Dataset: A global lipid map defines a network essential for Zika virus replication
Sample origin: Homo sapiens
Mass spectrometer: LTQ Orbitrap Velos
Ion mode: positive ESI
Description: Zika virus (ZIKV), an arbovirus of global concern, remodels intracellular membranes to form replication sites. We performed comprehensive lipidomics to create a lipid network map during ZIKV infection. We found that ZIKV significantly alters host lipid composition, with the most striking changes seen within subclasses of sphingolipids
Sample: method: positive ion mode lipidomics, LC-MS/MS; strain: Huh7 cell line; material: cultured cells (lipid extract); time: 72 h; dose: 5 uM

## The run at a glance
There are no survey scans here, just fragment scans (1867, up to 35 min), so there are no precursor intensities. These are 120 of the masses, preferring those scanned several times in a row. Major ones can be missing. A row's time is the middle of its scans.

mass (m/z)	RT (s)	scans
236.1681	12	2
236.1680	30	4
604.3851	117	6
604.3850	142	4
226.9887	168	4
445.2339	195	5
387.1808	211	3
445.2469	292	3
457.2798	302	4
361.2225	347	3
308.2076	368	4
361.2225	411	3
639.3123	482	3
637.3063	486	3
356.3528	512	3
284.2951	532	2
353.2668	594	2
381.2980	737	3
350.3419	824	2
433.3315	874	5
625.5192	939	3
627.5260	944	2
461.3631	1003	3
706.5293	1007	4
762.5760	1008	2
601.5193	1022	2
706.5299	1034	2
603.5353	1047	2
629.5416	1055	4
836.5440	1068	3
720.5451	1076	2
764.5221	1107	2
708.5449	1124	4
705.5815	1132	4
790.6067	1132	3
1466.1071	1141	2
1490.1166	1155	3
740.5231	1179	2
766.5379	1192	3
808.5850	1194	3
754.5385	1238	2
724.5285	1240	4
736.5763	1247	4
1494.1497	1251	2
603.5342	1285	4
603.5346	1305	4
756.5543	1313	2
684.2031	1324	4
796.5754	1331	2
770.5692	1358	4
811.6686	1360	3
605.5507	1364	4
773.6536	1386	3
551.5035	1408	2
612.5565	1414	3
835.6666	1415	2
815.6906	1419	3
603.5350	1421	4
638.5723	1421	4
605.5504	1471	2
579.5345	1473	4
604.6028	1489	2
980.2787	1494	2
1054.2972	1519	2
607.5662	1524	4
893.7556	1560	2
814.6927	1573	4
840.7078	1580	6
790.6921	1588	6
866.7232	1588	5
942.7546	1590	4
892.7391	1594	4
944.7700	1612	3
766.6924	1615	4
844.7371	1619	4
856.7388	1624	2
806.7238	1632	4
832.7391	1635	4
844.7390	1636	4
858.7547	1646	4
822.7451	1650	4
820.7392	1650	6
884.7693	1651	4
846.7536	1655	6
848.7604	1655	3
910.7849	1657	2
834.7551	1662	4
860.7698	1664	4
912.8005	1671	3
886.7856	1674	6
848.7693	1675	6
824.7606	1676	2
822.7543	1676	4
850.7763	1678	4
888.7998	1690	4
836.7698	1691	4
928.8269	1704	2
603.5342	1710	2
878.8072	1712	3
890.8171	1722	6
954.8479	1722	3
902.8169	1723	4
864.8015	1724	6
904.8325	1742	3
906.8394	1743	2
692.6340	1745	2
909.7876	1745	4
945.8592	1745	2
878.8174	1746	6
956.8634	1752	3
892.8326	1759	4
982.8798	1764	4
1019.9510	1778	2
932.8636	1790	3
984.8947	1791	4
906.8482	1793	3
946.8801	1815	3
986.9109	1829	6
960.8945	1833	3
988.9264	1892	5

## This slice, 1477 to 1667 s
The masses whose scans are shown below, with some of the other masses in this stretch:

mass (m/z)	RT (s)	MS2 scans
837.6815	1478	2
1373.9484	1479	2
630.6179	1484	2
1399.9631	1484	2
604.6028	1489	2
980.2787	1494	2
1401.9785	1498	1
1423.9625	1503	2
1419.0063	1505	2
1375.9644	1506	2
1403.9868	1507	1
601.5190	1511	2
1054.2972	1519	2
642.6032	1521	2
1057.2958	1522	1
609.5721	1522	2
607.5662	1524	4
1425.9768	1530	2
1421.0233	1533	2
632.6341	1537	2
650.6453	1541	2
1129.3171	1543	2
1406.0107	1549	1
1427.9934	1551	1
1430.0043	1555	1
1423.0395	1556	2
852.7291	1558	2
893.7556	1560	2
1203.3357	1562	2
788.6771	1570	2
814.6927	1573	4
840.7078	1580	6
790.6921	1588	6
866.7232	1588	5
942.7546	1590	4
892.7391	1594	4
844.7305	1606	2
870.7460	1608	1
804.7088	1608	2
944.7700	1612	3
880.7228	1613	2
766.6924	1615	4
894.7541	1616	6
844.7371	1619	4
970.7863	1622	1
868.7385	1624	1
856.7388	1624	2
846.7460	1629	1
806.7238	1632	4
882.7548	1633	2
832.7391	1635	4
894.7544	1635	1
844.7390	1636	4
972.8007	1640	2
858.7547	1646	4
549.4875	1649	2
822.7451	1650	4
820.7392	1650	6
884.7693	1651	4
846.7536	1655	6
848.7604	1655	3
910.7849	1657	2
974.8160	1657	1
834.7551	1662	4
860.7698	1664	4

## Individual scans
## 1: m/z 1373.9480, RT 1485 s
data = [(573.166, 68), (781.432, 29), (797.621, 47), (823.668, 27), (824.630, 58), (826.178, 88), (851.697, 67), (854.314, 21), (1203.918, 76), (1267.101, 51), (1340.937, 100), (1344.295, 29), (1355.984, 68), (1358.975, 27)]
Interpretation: Tentative composition C75H139O17P2+. Another ion of the same compound would help confirm this.

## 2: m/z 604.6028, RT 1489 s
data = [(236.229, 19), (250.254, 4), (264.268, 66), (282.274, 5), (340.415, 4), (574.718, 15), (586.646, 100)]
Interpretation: The fragments point to ceramide: Cer 18:1;O2/22:0, C40H79NO3, [M+H-H2O]+.
Assigned peaks:
- m/z 264.268 C18H34N+

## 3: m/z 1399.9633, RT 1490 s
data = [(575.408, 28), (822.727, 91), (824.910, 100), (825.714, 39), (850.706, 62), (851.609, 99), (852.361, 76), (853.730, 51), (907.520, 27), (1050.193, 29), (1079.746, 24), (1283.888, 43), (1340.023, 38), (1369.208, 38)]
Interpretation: Tentative composition C75H142NaO17P2+.

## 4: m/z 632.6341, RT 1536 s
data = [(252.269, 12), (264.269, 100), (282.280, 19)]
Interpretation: Cer 18:1;O2/24:0, C42H83NO3, [M+H-H2O]+; ceramide by its class-specific fragments. Double-bond positions are not determined.
Assigned peaks:
- m/z 282.280 C18H36NO+
- m/z 264.269 C18H34N+
- m/z 252.269 C17H34N+

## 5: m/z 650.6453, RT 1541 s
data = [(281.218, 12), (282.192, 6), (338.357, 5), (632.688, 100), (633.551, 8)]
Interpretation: Comes out with scan 4, and together they fit one molecule, C42H83NO3, as [M+H-H2O]+ there and [M+H]+ here. Going by this scan only: Likely inorganic or metal-containing ion. (p = 0.65)

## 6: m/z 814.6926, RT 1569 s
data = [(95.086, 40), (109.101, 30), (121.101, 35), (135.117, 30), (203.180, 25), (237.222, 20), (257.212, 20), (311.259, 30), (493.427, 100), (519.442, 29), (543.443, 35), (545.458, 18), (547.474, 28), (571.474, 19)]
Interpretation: [M+NH4]+ of TG 48:5, C51H88O6 (rule-based lipid annotation). Sum composition; the individual chains are not resolved.
Assigned peaks:
- m/z 571.474 C37H63O4+
- m/z 547.474 C35H63O4+
- m/z 545.458 C35H61O4+
- m/z 543.443 C35H59O4+
- m/z 519.442 C33H59O4+
- m/z 493.427 C31H57O4+
- m/z 311.259 C19H35O3+
- m/z 257.212 C15H29O3+
- m/z 237.222 C16H29O+
- m/z 203.180 C15H23+
- m/z 135.117 C10H15+
- m/z 121.101 C9H13+
- m/z 109.101 C8H13+
- m/z 95.086 C7H11+

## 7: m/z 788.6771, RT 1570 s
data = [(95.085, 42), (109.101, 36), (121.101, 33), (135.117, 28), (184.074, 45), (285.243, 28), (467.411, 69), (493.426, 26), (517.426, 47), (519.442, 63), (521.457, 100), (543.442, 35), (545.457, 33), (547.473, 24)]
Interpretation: Lipid: TG 46:4 (C49H86O6, [M+NH4]+).
Assigned peaks:
- m/z 547.473 C35H63O4+
- m/z 545.457 C35H61O4+
- m/z 543.442 C35H59O4+
- m/z 521.457 C33H61O4+
- m/z 519.442 C33H59O4+
- m/z 517.426 C33H57O4+
- m/z 493.426 C31H57O4+
- m/z 467.411 C29H55O4+
- m/z 285.243 C17H33O3+
- m/z 135.117 C10H15+
- m/z 121.101 C9H13+
- m/z 109.101 C8H13+
- m/z 95.085 C7H11+

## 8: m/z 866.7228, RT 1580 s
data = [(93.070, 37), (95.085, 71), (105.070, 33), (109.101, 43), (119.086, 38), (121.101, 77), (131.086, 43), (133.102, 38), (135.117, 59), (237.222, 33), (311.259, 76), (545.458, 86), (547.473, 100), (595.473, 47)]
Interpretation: Lipid: TG 52:7 (C55H92O6, [M+NH4]+).
Assigned peaks:
- m/z 595.473 C39H63O4+
- m/z 547.473 C35H63O4+
- m/z 545.458 C35H61O4+
- m/z 311.259 C19H35O3+
- m/z 237.222 C16H29O+
- m/z 135.117 C10H15+
- m/z 133.102 C10H13+
- m/z 131.086 C10H11+
- m/z 121.101 C9H13+
- m/z 119.086 C9H11+
- m/z 109.101 C8H13+
- m/z 105.070 C8H9+
- m/z 95.085 C7H11+
- m/z 93.070 C7H9+

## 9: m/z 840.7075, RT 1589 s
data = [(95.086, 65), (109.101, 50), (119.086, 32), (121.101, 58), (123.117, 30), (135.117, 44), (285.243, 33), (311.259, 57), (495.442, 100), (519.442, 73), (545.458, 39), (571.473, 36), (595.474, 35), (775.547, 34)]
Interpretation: triacylglycerol; TG 50:6; C53H90O6; [M+NH4]+.
Assigned peaks:
- m/z 595.474 C39H63O4+
- m/z 571.473 C37H63O4+
- m/z 545.458 C35H61O4+
- m/z 519.442 C33H59O4+
- m/z 495.442 C31H59O4+
- m/z 311.259 C19H35O3+
- m/z 285.243 C17H33O3+
- m/z 135.117 C10H15+
- m/z 123.117 C9H15+
- m/z 121.101 C9H13+
- m/z 119.086 C9H11+
- m/z 109.101 C8H13+
- m/z 95.086 C7H11+

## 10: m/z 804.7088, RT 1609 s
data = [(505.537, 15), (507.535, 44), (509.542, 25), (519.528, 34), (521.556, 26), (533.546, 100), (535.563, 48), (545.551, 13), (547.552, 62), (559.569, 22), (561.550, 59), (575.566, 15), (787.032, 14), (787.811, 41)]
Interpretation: Tentative composition C50H94NO6+. A better scan would help confirm this.

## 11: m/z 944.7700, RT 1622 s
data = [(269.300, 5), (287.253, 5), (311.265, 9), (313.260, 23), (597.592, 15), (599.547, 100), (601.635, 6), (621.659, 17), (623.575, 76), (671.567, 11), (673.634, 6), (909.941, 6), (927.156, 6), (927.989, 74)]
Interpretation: The ion is C61H102NO6+. (p = 0.91). Class: Glycerolipids.
Assigned peaks:
- m/z 673.634 C41H85O6+
- m/z 671.567 C46H73NO2+•
- m/z 623.575 C43H75O2+

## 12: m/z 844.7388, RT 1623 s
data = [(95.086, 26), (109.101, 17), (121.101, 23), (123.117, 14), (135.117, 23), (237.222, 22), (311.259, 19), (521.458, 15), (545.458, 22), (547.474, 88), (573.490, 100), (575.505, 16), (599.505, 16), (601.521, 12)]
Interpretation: Level 3: TG 50:4 | C53H94O6 | [M+NH4]+. Only the total of carbons and double bonds is known.
Assigned peaks:
- m/z 601.521 C39H69O4+
- m/z 599.505 C39H67O4+
- m/z 575.505 C37H67O4+
- m/z 573.490 C37H65O4+
- m/z 547.474 C35H63O4+
- m/z 545.458 C35H61O4+
- m/z 521.458 C33H61O4+
- m/z 311.259 C19H35O3+
- m/z 237.222 C16H29O+
- m/z 135.117 C10H15+
- m/z 123.117 C9H15+
- m/z 121.101 C9H13+
- m/z 109.101 C8H13+
- m/z 95.086 C7H11+

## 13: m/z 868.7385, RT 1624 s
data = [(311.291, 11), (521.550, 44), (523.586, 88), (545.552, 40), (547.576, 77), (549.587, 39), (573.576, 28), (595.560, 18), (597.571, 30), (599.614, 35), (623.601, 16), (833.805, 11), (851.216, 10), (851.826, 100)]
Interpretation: Tentative composition C55H98NO6+.

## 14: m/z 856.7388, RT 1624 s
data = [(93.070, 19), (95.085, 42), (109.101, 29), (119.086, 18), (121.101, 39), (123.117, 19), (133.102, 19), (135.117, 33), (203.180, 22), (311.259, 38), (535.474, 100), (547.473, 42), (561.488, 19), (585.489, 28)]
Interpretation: [M+NH4]+ of TG 51:5, C54H94O6 (rule-based lipid annotation).
Assigned peaks:
- m/z 585.489 C38H65O4+
- m/z 561.488 C36H65O4+
- m/z 547.473 C35H63O4+
- m/z 535.474 C34H63O4+
- m/z 311.259 C19H35O3+
- m/z 203.180 C15H23+
- m/z 135.117 C10H15+
- m/z 133.102 C10H13+
- m/z 123.117 C9H15+
- m/z 121.101 C9H13+
- m/z 119.086 C9H11+
- m/z 109.101 C8H13+
- m/z 95.085 C7H11+
- m/z 93.070 C7H9+

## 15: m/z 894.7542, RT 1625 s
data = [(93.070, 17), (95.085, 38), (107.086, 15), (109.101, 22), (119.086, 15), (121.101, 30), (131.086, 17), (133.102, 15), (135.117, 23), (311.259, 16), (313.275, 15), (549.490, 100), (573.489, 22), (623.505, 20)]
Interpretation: triacylglycerol; TG 54:7; C57H96O6; [M+NH4]+.
Assigned peaks:
- m/z 623.505 C41H67O4+
- m/z 573.489 C37H65O4+
- m/z 549.490 C35H65O4+
- m/z 313.275 C19H37O3+
- m/z 311.259 C19H35O3+
- m/z 135.117 C10H15+
- m/z 133.102 C10H13+
- m/z 131.086 C10H11+
- m/z 121.101 C9H13+
- m/z 119.086 C9H11+
- m/z 109.101 C8H13+
- m/z 107.086 C8H11+
- m/z 95.085 C7H11+
- m/z 93.070 C7H9+

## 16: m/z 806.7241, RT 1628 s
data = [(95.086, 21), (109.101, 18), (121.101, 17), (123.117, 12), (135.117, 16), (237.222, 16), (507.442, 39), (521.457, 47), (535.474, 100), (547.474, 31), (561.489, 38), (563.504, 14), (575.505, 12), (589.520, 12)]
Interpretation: [M+NH4]+ of TG 47:2, C50H92O6 (rule-based lipid annotation).
Assigned peaks:
- m/z 589.520 C38H69O4+
- m/z 575.505 C37H67O4+
- m/z 563.504 C36H67O4+
- m/z 561.489 C36H65O4+
- m/z 547.474 C35H63O4+
- m/z 535.474 C34H63O4+
- m/z 521.457 C33H61O4+
- m/z 507.442 C32H59O4+
- m/z 237.222 C16H29O+
- m/z 135.117 C10H15+
- m/z 123.117 C9H15+
- m/z 121.101 C9H13+
- m/z 109.101 C8H13+
- m/z 95.086 C7H11+

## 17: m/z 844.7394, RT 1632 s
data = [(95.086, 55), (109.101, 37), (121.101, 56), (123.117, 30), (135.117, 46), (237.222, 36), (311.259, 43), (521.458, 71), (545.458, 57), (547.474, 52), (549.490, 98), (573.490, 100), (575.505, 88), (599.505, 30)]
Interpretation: [M+NH4]+ of TG 50:4, C53H94O6 (rule-based lipid annotation).
Assigned peaks:
- m/z 599.505 C39H67O4+
- m/z 575.505 C37H67O4+
- m/z 573.490 C37H65O4+
- m/z 549.490 C35H65O4+
- m/z 547.474 C35H63O4+
- m/z 545.458 C35H61O4+
- m/z 521.458 C33H61O4+
- m/z 311.259 C19H35O3+
- m/z 237.222 C16H29O+
- m/z 135.117 C10H15+
- m/z 123.117 C9H15+
- m/z 121.101 C9H13+
- m/z 109.101 C8H13+
- m/z 95.086 C7H11+

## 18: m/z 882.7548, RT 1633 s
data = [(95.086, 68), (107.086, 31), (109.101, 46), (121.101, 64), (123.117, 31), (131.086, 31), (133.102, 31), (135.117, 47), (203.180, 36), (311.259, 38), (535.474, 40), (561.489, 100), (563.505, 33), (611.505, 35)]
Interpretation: Level 3: TG 53:6 | C56H96O6 | [M+NH4]+.
Assigned peaks:
- m/z 611.505 C40H67O4+
- m/z 563.505 C36H67O4+
- m/z 561.489 C36H65O4+
- m/z 535.474 C34H63O4+
- m/z 311.259 C19H35O3+
- m/z 203.180 C15H23+
- m/z 135.117 C10H15+
- m/z 133.102 C10H13+
- m/z 131.086 C10H11+
- m/z 123.117 C9H15+
- m/z 121.101 C9H13+
- m/z 109.101 C8H13+
- m/z 107.086 C8H11+
- m/z 95.086 C7H11+

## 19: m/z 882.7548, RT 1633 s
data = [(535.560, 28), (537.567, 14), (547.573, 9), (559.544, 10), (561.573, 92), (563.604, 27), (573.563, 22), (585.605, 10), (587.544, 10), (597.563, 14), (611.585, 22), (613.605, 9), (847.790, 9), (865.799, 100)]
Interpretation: Tentative composition C56H100NO6+.

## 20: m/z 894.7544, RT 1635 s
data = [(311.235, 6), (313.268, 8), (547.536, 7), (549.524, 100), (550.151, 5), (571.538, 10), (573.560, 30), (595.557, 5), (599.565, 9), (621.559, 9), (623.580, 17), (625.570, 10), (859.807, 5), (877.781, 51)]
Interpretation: C57H100NO6+; most likely C57H96O6 as [M+NH4]+. No structure assigned. (p = 0.95). Class: Glycerolipids.
Assigned peaks:
- m/z 623.580 C43H75O2+
- m/z 573.560 C39H73O2+
- m/z 549.524 C36H69O3+

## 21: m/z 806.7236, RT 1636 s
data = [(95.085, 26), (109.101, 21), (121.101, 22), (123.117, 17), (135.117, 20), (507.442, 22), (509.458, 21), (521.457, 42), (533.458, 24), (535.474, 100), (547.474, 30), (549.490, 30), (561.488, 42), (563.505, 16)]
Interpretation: Level 3: TG 47:2 | C50H92O6 | [M+NH4]+.
Assigned peaks:
- m/z 563.505 C36H67O4+
- m/z 561.488 C36H65O4+
- m/z 549.490 C35H65O4+
- m/z 547.474 C35H63O4+
- m/z 535.474 C34H63O4+
- m/z 533.458 C34H61O4+
- m/z 521.457 C33H61O4+
- m/z 509.458 C32H61O4+
- m/z 507.442 C32H59O4+
- m/z 135.117 C10H15+
- m/z 123.117 C9H15+
- m/z 121.101 C9H13+
- m/z 109.101 C8H13+
- m/z 95.085 C7H11+

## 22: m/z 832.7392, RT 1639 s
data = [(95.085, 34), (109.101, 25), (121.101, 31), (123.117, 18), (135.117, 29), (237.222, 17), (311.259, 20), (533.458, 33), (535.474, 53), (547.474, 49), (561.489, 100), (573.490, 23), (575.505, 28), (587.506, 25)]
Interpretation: triacylglycerol; TG 49:3; C52H94O6; [M+NH4]+. Sum composition; the individual chains are not resolved.
Assigned peaks:
- m/z 587.506 C38H67O4+
- m/z 575.505 C37H67O4+
- m/z 573.490 C37H65O4+
- m/z 561.489 C36H65O4+
- m/z 547.474 C35H63O4+
- m/z 535.474 C34H63O4+
- m/z 533.458 C34H61O4+
- m/z 311.259 C19H35O3+
- m/z 237.222 C16H29O+
- m/z 135.117 C10H15+
- m/z 123.117 C9H15+
- m/z 121.101 C9H13+
- m/z 109.101 C8H13+
- m/z 95.085 C7H11+

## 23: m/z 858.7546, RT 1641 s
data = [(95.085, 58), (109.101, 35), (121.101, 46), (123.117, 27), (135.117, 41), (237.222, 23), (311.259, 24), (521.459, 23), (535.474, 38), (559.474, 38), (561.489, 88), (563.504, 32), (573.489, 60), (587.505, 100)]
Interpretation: Level 3: TG 51:4 | C54H96O6 | [M+NH4]+. Sum composition; the individual chains are not resolved.
Assigned peaks:
- m/z 587.505 C38H67O4+
- m/z 573.489 C37H65O4+
- m/z 563.504 C36H67O4+
- m/z 561.489 C36H65O4+
- m/z 559.474 C36H63O4+
- m/z 535.474 C34H63O4+
- m/z 521.459 C33H61O4+
- m/z 311.259 C19H35O3+
- m/z 237.222 C16H29O+
- m/z 135.117 C10H15+
- m/z 123.117 C9H15+
- m/z 121.101 C9H13+
- m/z 109.101 C8H13+
- m/z 95.085 C7H11+

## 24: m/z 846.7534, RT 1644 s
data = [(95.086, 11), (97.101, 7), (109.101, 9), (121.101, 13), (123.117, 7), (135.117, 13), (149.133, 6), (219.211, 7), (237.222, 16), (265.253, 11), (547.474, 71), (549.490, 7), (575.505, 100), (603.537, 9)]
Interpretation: [M+NH4]+ of TG 50:3, C53H96O6 (rule-based lipid annotation).
Assigned peaks:
- m/z 603.537 C39H71O4+
- m/z 575.505 C37H67O4+
- m/z 549.490 C35H65O4+
- m/z 547.474 C35H63O4+
- m/z 265.253 C18H33O+
- m/z 237.222 C16H29O+
- m/z 219.211 C16H27+
- m/z 149.133 C11H17+
- m/z 135.117 C10H15+
- m/z 123.117 C9H15+
- m/z 121.101 C9H13+
- m/z 109.101 C8H13+
- m/z 97.101 C7H13+
- m/z 95.086 C7H11+

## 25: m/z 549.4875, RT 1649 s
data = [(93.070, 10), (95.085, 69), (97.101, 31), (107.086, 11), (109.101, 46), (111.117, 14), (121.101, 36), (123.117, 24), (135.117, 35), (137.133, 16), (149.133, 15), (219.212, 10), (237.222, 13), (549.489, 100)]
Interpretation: The ion is C35H65O4+. (p = 0.99). Class: Glycerolipids.
Assigned peaks:
- m/z 549.489 C35H65O4+ precursor
- m/z 237.222 C16H29O+
- m/z 219.212 C16H27+
- m/z 149.133 C11H17+
- m/z 137.133 C10H17+
- m/z 135.117 C10H15+
- m/z 123.117 C9H15+
- m/z 121.101 C9H13+
- m/z 111.117 C8H15+
- m/z 109.101 C8H13+
- m/z 107.086 C8H11+
- m/z 97.101 C7H13+
- m/z 95.085 C7H11+
- m/z 93.070 C7H9+

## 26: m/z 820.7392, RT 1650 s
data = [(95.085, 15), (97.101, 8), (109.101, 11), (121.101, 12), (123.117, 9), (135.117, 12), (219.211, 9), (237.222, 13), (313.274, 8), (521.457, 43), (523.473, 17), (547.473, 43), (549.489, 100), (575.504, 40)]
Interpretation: Level 3: TG 48:2 | C51H94O6 | [M+NH4]+.
Assigned peaks:
- m/z 575.504 C37H67O4+
- m/z 549.489 C35H65O4+
- m/z 547.473 C35H63O4+
- m/z 523.473 C33H63O4+
- m/z 521.457 C33H61O4+
- m/z 313.274 C19H37O3+
- m/z 237.222 C16H29O+
- m/z 219.211 C16H27+
- m/z 135.117 C10H15+
- m/z 123.117 C9H15+
- m/z 121.101 C9H13+
- m/z 109.101 C8H13+
- m/z 97.101 C7H13+
- m/z 95.085 C7H11+

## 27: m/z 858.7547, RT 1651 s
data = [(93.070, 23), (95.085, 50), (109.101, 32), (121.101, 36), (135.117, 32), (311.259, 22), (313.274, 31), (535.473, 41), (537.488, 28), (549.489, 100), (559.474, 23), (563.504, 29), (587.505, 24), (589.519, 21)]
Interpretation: [M+NH4]+ of TG 51:4, C54H96O6 (rule-based lipid annotation).
Assigned peaks:
- m/z 589.519 C38H69O4+
- m/z 587.505 C38H67O4+
- m/z 563.504 C36H67O4+
- m/z 559.474 C36H63O4+
- m/z 549.489 C35H65O4+
- m/z 537.488 C34H65O4+
- m/z 535.473 C34H63O4+
- m/z 313.274 C19H37O3+
- m/z 311.259 C19H35O3+
- m/z 135.117 C10H15+
- m/z 121.101 C9H13+
- m/z 109.101 C8H13+
- m/z 95.085 C7H11+
- m/z 93.070 C7H9+

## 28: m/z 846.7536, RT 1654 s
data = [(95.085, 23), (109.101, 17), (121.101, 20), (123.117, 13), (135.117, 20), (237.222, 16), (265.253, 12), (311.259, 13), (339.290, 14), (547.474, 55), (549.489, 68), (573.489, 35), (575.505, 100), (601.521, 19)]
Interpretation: Lipid: TG 50:3 (C53H96O6, [M+NH4]+).
Assigned peaks:
- m/z 601.521 C39H69O4+
- m/z 575.505 C37H67O4+
- m/z 573.489 C37H65O4+
- m/z 549.489 C35H65O4+
- m/z 547.474 C35H63O4+
- m/z 339.290 C21H39O3+
- m/z 311.259 C19H35O3+
- m/z 265.253 C18H33O+
- m/z 237.222 C16H29O+
- m/z 135.117 C10H15+
- m/z 123.117 C9H15+
- m/z 121.101 C9H13+
- m/z 109.101 C8H13+
- m/z 95.085 C7H11+

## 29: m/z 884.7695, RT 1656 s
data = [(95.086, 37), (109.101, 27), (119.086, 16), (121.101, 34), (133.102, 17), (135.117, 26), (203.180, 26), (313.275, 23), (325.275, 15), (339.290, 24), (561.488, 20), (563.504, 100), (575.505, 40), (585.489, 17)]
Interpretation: triacylglycerol; TG 53:5; C56H98O6; [M+NH4]+.
Assigned peaks:
- m/z 585.489 C38H65O4+
- m/z 575.505 C37H67O4+
- m/z 563.504 C36H67O4+
- m/z 561.488 C36H65O4+
- m/z 339.290 C21H39O3+
- m/z 325.275 C20H37O3+
- m/z 313.275 C19H37O3+
- m/z 203.180 C15H23+
- m/z 135.117 C10H15+
- m/z 133.102 C10H13+
- m/z 121.101 C9H13+
- m/z 119.086 C9H11+
- m/z 109.101 C8H13+
- m/z 95.086 C7H11+

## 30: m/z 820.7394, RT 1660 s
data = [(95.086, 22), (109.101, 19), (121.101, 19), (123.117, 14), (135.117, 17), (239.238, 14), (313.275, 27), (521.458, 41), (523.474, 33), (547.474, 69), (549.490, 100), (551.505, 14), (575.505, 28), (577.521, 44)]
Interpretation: Lipid: TG 48:2 (C51H94O6, [M+NH4]+).
Assigned peaks:
- m/z 577.521 C37H69O4+
- m/z 575.505 C37H67O4+
- m/z 551.505 C35H67O4+
- m/z 549.490 C35H65O4+
- m/z 547.474 C35H63O4+
- m/z 523.474 C33H63O4+
- m/z 521.458 C33H61O4+
- m/z 313.275 C19H37O3+
- m/z 239.238 C16H31O+
- m/z 135.117 C10H15+
- m/z 123.117 C9H15+
- m/z 121.101 C9H13+
- m/z 109.101 C8H13+
- m/z 95.086 C7H11+

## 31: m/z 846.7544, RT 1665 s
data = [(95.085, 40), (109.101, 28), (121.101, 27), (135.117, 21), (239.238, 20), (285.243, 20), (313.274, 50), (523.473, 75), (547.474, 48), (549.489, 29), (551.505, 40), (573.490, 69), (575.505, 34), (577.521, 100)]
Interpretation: Level 3: TG 50:3 | C53H96O6 | [M+NH4]+.
Assigned peaks:
- m/z 577.521 C37H69O4+
- m/z 575.505 C37H67O4+
- m/z 573.490 C37H65O4+
- m/z 551.505 C35H67O4+
- m/z 549.489 C35H65O4+
- m/z 547.474 C35H63O4+
- m/z 523.473 C33H63O4+
- m/z 313.274 C19H37O3+
- m/z 285.243 C17H33O3+
- m/z 239.238 C16H31O+
- m/z 135.117 C10H15+
- m/z 121.101 C9H13+
- m/z 109.101 C8H13+
- m/z 95.085 C7H11+

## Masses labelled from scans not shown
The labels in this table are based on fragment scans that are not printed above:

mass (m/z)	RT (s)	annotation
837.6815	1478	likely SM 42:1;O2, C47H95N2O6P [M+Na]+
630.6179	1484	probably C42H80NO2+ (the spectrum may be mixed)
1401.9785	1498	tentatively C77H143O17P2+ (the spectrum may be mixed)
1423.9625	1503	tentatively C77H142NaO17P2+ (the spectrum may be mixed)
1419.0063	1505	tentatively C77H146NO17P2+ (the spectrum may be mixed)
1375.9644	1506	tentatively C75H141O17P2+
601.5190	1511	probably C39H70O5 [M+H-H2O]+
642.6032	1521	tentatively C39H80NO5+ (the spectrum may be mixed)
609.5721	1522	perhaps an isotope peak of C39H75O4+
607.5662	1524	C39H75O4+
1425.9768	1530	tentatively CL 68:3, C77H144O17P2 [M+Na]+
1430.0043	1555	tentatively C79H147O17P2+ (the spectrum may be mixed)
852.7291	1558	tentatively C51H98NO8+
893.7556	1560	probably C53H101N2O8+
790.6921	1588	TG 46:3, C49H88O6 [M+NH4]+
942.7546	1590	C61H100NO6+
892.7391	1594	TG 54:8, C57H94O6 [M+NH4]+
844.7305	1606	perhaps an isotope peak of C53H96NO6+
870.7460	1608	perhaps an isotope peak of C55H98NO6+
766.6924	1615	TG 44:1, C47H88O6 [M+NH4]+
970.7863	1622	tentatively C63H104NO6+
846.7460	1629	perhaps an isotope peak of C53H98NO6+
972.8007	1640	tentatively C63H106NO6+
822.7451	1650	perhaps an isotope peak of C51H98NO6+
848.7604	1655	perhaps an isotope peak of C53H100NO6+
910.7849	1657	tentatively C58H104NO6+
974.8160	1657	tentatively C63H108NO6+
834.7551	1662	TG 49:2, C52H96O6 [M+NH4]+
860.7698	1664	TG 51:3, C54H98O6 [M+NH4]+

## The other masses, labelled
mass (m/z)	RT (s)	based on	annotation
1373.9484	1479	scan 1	tentatively C75H139O17P2+
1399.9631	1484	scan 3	tentatively C75H142NaO17P2+
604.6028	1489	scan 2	Cer 18:1;O2/22:0, C40H79NO3 [M+H-H2O]+
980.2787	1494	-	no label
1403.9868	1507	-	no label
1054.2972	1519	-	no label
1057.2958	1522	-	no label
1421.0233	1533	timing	probably [M+NH4]+ of the molecule that gives 1425.9768 (tentatively CL 68:3)
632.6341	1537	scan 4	Cer 18:1;O2/24:0, C42H83NO3 [M+H-H2O]+
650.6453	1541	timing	probably [M+H]+ of the molecule that gives 632.6341 (Cer 18:1;O2/24:0)
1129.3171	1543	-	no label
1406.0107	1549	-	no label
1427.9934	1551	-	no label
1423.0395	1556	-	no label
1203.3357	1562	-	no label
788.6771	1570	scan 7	TG 46:4, C49H86O6 [M+NH4]+
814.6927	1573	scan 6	TG 48:5, C51H88O6 [M+NH4]+
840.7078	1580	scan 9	TG 50:6, C53H90O6 [M+NH4]+
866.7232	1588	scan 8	TG 52:7, C55H92O6 [M+NH4]+
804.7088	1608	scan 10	tentatively C50H94NO6+
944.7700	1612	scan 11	C61H102NO6+
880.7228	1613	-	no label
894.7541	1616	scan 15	TG 54:7, C57H96O6 [M+NH4]+
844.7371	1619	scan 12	TG 50:4, C53H94O6 [M+NH4]+
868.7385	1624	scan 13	tentatively C55H98NO6+
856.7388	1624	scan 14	TG 51:5, C54H94O6 [M+NH4]+
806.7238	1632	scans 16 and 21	TG 47:2, C50H92O6 [M+NH4]+
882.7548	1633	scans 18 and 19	TG 53:6, C56H96O6 [M+NH4]+
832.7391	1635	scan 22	TG 49:3, C52H94O6 [M+NH4]+
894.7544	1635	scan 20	probably C57H96O6 [M+NH4]+
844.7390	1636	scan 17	TG 50:4, C53H94O6 [M+NH4]+
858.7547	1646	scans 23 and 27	TG 51:4, C54H96O6 [M+NH4]+
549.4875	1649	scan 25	C35H65O4+
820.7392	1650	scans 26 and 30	TG 48:2, C51H94O6 [M+NH4]+
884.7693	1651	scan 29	TG 53:5, C56H98O6 [M+NH4]+
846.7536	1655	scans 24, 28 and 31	TG 50:3, C53H96O6 [M+NH4]+

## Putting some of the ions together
- At 1530 s, 2 masses probably come from one molecule, tentatively CL 68:3 (C77H144O17P2): 1425.9768 [M+Na]+ and 1421.0233 [M+NH4]+.
- At 1537 s, 2 masses probably come from one molecule, Cer 18:1;O2/24:0 (C42H83NO3): 632.6341 [M+H-H2O]+ and 650.6453 [M+H]+.